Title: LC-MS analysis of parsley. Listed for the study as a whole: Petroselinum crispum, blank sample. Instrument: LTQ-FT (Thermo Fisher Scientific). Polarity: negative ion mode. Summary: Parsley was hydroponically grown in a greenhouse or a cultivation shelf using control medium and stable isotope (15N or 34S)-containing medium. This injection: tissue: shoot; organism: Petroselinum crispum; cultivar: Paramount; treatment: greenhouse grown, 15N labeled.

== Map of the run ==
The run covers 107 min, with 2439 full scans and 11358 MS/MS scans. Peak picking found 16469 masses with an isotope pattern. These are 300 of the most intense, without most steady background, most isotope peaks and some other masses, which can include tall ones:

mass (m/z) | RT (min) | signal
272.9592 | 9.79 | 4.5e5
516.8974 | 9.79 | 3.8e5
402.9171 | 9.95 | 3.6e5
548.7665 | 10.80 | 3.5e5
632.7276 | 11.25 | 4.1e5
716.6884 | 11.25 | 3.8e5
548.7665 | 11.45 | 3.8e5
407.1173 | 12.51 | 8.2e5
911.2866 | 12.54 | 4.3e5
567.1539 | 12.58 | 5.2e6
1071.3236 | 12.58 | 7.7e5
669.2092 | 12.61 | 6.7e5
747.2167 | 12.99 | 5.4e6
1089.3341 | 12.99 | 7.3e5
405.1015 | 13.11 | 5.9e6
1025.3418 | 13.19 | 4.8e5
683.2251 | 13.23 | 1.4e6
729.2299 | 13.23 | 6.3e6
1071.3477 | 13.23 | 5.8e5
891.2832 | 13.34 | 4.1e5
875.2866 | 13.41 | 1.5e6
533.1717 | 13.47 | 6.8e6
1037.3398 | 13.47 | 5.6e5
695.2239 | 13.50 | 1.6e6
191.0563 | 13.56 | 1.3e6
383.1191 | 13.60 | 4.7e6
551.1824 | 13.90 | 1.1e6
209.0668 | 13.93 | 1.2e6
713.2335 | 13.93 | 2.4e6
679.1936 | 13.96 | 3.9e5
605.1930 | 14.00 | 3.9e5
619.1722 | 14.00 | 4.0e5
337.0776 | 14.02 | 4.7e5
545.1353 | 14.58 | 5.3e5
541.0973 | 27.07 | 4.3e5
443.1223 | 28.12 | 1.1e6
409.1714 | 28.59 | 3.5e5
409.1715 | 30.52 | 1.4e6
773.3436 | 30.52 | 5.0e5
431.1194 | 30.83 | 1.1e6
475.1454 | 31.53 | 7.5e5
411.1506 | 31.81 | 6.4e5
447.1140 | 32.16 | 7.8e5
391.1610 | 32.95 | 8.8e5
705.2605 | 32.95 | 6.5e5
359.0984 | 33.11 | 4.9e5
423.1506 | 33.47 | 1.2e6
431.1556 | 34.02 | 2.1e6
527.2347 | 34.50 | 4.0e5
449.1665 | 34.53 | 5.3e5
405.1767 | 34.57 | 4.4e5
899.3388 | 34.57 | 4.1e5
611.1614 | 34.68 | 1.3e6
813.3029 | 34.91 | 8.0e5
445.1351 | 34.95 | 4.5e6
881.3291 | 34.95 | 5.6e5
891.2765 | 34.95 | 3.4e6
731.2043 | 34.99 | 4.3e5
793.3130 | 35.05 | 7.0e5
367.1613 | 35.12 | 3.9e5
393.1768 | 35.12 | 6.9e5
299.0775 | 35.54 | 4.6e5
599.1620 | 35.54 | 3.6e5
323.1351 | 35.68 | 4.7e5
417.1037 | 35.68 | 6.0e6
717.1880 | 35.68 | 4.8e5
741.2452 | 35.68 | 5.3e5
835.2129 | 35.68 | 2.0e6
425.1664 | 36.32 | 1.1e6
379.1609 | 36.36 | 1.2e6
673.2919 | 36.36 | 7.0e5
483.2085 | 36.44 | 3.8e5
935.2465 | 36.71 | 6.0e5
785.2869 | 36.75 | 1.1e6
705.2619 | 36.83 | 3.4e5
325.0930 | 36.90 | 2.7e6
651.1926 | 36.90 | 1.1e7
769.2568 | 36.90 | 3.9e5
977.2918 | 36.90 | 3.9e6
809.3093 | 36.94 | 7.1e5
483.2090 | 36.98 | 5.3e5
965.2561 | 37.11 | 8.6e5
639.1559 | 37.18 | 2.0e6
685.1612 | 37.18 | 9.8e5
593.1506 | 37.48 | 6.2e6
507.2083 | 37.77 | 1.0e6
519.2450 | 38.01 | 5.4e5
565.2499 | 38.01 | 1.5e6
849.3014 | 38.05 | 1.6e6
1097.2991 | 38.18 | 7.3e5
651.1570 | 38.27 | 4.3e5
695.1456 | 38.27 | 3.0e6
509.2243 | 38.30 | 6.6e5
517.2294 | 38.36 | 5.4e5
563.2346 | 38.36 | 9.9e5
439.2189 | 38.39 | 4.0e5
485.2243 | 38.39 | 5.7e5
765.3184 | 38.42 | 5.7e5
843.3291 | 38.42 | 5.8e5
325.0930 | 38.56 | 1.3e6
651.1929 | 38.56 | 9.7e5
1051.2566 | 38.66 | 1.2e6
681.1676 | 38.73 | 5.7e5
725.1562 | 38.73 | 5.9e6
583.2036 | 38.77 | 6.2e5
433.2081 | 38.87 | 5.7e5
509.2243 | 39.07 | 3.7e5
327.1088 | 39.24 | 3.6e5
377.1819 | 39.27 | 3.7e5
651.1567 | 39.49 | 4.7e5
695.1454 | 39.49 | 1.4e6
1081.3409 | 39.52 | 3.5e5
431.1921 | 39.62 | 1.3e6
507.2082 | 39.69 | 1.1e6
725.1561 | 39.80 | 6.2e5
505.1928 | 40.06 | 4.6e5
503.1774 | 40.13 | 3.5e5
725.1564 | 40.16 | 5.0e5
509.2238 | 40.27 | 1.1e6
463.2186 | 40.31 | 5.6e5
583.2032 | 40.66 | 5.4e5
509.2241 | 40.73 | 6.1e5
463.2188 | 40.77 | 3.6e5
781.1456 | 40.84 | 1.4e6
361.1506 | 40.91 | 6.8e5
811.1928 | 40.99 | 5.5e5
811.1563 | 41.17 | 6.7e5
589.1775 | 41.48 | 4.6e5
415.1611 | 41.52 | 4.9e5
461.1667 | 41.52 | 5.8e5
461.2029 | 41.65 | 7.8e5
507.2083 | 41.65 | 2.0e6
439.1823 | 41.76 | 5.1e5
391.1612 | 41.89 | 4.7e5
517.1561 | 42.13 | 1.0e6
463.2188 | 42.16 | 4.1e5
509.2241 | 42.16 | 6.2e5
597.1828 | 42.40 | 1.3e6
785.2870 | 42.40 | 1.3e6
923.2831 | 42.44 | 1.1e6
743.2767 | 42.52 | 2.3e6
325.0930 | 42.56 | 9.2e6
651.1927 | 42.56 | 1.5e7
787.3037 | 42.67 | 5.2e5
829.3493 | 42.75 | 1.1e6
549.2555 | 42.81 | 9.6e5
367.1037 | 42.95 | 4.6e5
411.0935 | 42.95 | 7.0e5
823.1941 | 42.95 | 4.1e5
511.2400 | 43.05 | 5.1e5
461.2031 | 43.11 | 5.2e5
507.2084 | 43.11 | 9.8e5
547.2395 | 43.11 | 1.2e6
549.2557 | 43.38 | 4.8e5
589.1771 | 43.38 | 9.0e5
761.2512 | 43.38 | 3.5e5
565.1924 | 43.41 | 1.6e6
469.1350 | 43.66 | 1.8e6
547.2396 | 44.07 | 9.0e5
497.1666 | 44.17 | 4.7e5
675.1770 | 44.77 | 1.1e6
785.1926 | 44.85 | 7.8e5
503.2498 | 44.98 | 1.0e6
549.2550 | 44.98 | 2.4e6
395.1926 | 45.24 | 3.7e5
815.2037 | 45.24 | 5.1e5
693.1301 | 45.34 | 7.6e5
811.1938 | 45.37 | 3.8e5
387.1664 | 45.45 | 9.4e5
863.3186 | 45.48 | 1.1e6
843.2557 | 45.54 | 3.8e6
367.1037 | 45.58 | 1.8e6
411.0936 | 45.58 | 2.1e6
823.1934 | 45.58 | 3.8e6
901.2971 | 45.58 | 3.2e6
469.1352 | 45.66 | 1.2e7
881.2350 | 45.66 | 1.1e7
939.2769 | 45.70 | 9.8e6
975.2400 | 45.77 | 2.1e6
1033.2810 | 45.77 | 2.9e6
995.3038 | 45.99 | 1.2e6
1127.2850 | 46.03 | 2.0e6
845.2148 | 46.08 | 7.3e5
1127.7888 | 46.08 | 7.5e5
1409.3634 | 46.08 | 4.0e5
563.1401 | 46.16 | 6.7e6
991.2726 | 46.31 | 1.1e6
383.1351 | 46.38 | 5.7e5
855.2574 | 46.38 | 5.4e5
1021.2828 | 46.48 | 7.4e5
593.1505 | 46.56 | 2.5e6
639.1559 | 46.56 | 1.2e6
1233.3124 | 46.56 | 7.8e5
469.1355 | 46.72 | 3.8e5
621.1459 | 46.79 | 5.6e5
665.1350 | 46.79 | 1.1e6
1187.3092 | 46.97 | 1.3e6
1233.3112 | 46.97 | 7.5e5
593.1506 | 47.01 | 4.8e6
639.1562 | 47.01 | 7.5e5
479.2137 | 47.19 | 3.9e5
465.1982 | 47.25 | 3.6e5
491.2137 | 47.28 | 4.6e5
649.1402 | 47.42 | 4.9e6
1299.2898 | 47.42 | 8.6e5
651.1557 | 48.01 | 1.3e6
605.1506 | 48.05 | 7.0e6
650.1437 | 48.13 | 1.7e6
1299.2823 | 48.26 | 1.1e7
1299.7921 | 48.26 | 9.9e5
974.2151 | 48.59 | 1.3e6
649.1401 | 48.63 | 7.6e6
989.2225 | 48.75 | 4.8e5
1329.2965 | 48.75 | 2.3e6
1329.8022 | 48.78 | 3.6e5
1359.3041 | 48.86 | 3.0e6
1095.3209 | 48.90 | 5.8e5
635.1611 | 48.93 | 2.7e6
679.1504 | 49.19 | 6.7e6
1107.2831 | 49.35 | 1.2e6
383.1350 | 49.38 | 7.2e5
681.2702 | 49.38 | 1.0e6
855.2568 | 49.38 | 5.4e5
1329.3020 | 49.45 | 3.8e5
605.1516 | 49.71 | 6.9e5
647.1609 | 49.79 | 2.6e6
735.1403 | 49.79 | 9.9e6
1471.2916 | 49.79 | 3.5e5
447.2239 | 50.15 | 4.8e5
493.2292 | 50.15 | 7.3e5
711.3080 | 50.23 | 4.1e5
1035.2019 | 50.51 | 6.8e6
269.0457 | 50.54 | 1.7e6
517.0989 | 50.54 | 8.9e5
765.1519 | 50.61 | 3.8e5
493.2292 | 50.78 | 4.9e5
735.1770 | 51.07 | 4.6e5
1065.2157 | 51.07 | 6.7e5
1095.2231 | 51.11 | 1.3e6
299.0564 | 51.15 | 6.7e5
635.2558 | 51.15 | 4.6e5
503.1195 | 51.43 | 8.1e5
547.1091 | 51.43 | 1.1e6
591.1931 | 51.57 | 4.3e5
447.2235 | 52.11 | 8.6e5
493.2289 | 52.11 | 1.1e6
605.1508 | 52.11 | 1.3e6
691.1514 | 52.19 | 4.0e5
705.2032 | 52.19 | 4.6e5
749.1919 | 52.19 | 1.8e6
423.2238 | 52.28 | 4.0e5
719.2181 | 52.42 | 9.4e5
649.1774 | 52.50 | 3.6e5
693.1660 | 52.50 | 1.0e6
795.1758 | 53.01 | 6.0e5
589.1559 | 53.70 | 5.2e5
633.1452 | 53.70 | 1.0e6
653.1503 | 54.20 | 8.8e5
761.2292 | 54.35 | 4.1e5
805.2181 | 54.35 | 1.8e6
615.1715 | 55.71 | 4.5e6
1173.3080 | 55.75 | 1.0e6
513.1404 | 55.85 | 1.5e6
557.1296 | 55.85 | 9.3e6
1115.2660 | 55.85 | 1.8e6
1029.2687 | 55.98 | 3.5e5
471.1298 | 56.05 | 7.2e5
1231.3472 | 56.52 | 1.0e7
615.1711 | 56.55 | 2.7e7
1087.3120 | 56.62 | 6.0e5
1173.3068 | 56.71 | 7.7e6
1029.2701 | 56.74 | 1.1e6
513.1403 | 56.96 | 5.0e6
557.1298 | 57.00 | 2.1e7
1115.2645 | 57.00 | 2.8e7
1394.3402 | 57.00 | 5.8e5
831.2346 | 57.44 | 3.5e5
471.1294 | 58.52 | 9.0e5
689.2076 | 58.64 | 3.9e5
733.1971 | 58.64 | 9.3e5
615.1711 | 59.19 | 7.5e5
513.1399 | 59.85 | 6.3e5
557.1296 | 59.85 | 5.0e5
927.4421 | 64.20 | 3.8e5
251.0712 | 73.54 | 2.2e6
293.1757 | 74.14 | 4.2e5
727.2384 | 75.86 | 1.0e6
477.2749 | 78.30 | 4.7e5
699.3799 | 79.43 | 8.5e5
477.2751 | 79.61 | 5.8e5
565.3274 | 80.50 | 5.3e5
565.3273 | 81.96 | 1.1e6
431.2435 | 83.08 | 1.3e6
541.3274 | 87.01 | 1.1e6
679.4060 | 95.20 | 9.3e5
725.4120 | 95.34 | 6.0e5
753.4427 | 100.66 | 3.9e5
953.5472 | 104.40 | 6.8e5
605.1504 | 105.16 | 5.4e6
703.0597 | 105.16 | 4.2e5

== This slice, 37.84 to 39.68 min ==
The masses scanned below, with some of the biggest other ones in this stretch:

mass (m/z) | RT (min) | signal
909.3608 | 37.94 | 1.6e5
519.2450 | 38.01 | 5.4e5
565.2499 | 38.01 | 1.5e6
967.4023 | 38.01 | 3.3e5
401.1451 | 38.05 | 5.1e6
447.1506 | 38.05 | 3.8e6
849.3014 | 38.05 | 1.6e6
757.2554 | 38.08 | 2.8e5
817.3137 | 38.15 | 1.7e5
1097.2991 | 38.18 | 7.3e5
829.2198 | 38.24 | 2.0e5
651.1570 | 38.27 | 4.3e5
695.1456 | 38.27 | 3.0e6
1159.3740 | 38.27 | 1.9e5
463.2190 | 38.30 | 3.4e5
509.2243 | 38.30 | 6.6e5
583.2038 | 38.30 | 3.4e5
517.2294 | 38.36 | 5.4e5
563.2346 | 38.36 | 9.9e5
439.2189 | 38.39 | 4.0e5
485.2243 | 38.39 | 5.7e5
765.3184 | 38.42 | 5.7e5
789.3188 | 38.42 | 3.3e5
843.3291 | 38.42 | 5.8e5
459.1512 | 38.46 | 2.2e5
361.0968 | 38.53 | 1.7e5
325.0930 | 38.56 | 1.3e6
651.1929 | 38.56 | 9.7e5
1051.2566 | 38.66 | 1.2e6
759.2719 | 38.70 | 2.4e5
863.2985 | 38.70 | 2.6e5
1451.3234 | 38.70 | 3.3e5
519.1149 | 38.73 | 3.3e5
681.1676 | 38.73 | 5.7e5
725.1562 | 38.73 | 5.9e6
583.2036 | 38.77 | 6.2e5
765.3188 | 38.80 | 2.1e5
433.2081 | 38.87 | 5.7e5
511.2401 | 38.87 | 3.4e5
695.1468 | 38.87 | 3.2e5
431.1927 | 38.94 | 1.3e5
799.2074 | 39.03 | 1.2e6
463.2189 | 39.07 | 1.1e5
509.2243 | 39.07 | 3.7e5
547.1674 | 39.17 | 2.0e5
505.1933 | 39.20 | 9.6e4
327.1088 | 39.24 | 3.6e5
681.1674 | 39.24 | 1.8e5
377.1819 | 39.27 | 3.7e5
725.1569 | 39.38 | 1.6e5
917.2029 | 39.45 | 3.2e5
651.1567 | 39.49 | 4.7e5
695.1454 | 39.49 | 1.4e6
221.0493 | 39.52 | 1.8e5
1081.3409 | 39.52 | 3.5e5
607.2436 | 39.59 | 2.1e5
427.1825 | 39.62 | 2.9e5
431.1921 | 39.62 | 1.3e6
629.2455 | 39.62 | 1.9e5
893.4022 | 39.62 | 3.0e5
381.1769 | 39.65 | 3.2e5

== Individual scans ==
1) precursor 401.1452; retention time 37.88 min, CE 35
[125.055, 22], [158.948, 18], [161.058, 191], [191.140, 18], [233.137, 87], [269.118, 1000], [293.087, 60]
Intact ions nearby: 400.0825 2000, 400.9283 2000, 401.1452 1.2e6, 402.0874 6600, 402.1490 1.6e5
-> Composition C18H25O10-; not identified further. A better scan would help confirm this.
Peaks:
m/z 293.087 C11H17O9- loss of C7H8O
m/z 269.118 C17H17O3-

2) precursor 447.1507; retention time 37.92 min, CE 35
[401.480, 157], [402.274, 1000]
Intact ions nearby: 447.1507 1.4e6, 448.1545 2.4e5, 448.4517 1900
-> Composition C19H27O12-; not identified further. This ion alone may not settle the call. Much of the strong signal is not assigned to this ion.

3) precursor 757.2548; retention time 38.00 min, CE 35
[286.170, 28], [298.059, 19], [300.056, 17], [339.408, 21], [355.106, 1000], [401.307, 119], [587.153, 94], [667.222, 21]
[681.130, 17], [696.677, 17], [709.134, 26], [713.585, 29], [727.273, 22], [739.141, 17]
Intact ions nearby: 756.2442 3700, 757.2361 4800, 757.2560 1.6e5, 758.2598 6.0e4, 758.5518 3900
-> Ion formula probably C34H45O19-. A better scan would help confirm this.

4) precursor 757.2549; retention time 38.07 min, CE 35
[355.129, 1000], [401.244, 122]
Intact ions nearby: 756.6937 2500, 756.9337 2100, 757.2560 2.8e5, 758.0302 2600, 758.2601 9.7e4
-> Ion formula probably C34H45O19-. A better scan would help confirm this. Much of the strong signal is not assigned to this ion.

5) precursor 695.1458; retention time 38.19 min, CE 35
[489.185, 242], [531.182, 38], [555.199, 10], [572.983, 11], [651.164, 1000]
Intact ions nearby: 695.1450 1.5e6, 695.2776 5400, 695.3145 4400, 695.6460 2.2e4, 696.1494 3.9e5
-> Ion formula probably C30H31O19-. A better scan would help confirm this.

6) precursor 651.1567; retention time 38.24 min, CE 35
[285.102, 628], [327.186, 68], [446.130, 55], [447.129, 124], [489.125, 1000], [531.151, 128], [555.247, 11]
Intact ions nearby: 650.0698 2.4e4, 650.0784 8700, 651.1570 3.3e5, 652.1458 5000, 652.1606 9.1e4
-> Ion formula probably C29H31O17-.
Peaks:
m/z 531.151 C26H27O12- loss of C3H4O5
m/z 489.125 C20H25O14- loss of C9H6O3
m/z 447.129 C22H23O10-

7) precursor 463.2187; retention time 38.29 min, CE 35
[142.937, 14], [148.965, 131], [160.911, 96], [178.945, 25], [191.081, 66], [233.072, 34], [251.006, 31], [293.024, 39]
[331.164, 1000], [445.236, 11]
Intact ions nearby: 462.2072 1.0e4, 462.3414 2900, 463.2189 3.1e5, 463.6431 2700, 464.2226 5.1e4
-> Ion formula probably C21H35O11-. A better scan would help confirm this.

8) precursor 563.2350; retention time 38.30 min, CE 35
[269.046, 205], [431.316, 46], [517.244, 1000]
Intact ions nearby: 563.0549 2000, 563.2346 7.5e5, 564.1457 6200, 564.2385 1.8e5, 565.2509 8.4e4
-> Ion formula probably C25H39O14-. A better scan would help confirm this. Much of the strong signal is not assigned to this ion.

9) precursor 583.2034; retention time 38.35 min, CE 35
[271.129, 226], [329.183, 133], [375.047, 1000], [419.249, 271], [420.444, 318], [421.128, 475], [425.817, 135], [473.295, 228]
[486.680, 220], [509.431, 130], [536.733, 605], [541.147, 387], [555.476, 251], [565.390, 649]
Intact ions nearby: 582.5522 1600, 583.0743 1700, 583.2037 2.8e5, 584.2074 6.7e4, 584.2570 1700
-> Ion formula probably C27H35O14-. Much of the strong signal is not assigned to this ion.

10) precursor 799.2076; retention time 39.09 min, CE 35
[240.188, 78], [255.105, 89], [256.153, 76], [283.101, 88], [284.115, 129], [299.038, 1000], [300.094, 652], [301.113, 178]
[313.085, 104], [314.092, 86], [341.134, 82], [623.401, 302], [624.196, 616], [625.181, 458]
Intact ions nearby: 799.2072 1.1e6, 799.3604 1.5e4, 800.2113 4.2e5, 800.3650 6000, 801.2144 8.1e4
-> Ion formula probably C38H39O19-. A better scan would help confirm this.

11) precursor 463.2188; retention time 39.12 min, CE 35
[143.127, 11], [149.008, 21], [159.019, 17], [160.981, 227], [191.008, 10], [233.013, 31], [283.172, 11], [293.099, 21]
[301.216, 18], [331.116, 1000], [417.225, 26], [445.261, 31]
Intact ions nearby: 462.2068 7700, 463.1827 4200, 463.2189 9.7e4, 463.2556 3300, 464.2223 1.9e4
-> Ion formula probably C21H35O11-. This ion alone may not settle the call.

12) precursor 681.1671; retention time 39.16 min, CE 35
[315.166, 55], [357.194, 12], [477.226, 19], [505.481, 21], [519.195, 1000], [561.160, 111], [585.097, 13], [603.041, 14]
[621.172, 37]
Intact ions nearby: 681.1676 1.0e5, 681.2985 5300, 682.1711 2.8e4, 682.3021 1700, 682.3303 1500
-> Ion formula probably C30H33O18-. A better scan would help confirm this. Much of the strong signal is not assigned to this ion.

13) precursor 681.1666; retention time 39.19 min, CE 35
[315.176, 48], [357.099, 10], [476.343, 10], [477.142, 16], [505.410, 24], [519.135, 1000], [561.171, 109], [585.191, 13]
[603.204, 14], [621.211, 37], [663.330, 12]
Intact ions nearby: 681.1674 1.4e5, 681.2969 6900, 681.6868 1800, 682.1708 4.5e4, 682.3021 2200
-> Ion formula probably C30H33O18-.
Peaks:
m/z 519.135 C21H27O15- loss of C9H6O3
m/z 315.176 C23H23O-

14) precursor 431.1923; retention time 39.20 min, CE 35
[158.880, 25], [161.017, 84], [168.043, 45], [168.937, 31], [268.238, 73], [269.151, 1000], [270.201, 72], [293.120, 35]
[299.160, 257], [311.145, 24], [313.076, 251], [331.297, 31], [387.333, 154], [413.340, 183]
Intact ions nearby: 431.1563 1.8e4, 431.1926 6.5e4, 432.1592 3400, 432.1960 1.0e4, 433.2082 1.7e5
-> Ion formula probably C20H31O10-. A better scan would help confirm this. Much of the strong signal is not assigned to this ion.

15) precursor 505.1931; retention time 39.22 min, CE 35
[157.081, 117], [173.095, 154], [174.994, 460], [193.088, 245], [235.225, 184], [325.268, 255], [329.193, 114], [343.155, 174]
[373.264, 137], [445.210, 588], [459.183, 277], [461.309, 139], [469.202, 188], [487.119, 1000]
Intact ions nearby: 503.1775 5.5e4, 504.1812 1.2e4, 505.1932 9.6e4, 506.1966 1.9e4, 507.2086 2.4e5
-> Ion formula probably C22H33O13-. A better scan would help confirm this. Much of the strong signal is not assigned to this ion.

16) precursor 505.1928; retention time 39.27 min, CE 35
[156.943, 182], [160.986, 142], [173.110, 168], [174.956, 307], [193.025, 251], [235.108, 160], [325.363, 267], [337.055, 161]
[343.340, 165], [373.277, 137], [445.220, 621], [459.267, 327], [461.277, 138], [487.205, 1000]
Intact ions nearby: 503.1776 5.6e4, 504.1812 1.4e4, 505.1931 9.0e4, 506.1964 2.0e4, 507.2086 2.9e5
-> Ion formula probably C22H33O13-. A better scan would help confirm this. Much of the strong signal is not assigned to this ion.

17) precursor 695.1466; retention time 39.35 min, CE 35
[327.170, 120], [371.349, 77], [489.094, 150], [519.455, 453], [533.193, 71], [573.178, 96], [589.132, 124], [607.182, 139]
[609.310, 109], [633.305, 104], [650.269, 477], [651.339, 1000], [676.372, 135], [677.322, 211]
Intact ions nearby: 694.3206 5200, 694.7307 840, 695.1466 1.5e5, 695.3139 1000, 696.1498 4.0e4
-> Ion formula probably C30H31O19-. A better scan would help confirm this. Much of the strong signal is not assigned to this ion.

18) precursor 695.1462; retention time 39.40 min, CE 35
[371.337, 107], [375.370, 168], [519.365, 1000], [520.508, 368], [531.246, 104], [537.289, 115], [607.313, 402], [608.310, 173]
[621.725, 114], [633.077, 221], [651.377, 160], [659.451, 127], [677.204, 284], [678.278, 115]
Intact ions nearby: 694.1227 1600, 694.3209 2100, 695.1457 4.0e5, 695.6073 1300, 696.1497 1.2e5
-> Ion formula probably C30H31O19-. Much of the strong signal is not assigned to this ion.

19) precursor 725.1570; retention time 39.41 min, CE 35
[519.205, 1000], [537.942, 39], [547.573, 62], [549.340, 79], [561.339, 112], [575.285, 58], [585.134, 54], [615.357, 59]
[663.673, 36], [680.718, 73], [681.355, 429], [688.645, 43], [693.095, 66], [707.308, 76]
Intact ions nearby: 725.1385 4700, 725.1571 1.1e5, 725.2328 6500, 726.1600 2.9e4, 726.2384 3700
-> Ion formula probably C31H33O20-.

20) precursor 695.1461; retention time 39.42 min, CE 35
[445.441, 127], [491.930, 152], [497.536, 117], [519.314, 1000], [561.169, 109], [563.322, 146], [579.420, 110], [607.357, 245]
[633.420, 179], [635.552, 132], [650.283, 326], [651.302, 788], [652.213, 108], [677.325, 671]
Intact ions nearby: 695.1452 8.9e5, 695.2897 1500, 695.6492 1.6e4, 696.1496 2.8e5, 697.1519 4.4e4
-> Ion formula probably C30H31O19-. A better scan would help confirm this. Much of the strong signal is not assigned to this ion.

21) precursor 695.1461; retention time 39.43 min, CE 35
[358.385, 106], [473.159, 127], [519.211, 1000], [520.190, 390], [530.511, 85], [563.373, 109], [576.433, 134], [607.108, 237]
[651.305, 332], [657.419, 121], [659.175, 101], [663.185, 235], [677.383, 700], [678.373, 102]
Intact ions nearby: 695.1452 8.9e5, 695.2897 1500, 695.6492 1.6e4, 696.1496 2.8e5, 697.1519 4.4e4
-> Ion formula probably C30H31O19-. Much of the strong signal is not assigned to this ion.

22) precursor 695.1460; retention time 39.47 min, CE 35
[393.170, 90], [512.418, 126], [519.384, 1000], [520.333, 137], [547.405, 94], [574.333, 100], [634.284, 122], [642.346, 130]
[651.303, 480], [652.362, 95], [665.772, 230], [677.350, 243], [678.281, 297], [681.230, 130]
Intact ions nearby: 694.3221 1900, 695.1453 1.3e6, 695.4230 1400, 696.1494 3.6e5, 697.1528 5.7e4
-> Ion formula probably C30H31O19-. A better scan would help confirm this. Much of the strong signal is not assigned to this ion.

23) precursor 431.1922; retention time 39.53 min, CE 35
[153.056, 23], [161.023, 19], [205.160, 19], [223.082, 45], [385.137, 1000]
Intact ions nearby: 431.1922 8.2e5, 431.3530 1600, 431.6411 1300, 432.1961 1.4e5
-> Ion formula probably C20H31O10-. A better scan would help confirm this. Much of the strong signal is not assigned to this ion.

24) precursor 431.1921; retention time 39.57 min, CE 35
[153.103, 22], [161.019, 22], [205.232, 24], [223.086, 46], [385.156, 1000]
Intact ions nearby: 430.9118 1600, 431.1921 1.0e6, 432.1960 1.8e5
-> Ion formula probably C20H31O10-. A better scan would help confirm this. Much of the strong signal is not assigned to this ion.

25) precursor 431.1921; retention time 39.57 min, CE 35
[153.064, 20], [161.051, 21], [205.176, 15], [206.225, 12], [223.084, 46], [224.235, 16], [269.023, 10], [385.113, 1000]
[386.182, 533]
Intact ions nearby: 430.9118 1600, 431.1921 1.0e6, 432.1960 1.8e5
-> Ion formula probably C20H31O10-. A better scan would help confirm this. Much of the strong signal is not assigned to this ion.

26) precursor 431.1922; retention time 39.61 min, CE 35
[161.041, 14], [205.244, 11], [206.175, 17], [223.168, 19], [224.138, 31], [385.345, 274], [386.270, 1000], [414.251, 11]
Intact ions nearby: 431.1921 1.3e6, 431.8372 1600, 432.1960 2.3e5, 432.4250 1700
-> Ion formula probably C20H31O10-. A better scan would help confirm this. Much of the strong signal is not assigned to this ion.

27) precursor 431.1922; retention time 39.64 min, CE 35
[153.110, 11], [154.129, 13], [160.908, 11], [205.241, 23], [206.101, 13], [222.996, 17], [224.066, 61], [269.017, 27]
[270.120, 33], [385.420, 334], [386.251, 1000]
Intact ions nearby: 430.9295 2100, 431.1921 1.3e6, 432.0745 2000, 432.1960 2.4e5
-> Ion formula probably C20H31O10-. A better scan would help confirm this. Much of the strong signal is not assigned to this ion.

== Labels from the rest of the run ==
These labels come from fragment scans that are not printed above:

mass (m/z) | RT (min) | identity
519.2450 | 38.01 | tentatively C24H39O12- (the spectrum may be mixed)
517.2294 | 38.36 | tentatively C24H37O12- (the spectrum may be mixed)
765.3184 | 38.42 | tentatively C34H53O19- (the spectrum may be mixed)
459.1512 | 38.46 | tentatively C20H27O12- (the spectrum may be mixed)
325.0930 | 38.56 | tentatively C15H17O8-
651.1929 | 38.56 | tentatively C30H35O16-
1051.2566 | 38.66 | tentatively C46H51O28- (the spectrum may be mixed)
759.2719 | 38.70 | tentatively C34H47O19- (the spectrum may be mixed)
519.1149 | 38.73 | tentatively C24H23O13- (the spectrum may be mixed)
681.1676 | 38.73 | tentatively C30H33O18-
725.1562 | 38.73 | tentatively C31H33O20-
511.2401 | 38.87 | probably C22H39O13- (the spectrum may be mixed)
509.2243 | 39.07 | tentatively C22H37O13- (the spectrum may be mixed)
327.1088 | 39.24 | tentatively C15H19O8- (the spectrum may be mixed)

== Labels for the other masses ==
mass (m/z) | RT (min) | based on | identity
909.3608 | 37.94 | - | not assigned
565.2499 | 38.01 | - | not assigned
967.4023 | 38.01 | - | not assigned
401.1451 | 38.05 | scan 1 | probably C18H25O10-
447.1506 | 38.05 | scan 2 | probably C19H27O12- (the spectrum may be mixed)
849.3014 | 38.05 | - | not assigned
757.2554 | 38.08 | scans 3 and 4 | tentatively C34H45O19-
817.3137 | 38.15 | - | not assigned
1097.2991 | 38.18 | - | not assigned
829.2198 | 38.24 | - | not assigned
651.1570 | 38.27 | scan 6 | tentatively C29H31O17-
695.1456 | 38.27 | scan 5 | tentatively C30H31O19-
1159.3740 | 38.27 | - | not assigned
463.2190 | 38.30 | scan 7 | tentatively C21H35O11-
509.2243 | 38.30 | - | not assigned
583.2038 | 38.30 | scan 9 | tentatively C27H35O14- (the spectrum may be mixed)
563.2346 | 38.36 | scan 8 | tentatively C25H39O14- (the spectrum may be mixed)
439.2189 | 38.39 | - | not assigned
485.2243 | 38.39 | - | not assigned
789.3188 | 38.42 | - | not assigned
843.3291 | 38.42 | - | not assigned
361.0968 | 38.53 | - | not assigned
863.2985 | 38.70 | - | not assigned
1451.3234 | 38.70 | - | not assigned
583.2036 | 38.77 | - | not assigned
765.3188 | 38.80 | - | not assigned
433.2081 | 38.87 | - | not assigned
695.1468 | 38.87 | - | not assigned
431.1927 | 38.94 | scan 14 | tentatively C20H31O10- (the spectrum may be mixed)
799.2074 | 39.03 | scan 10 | tentatively C38H39O19-
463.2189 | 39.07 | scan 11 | tentatively C21H35O11-
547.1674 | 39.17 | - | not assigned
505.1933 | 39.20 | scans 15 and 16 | tentatively C22H33O13- (the spectrum may be mixed)
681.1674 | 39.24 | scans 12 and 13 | tentatively C30H33O18- (the spectrum may be mixed)
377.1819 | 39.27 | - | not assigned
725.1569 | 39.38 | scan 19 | tentatively C31H33O20-
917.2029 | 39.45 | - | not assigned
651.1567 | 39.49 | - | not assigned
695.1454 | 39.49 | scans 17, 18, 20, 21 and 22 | tentatively C30H31O19- (the spectrum may be mixed)
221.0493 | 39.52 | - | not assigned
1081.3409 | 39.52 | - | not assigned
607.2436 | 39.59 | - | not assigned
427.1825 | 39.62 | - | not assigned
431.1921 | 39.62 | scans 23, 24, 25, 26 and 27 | tentatively C20H31O10- (the spectrum may be mixed)
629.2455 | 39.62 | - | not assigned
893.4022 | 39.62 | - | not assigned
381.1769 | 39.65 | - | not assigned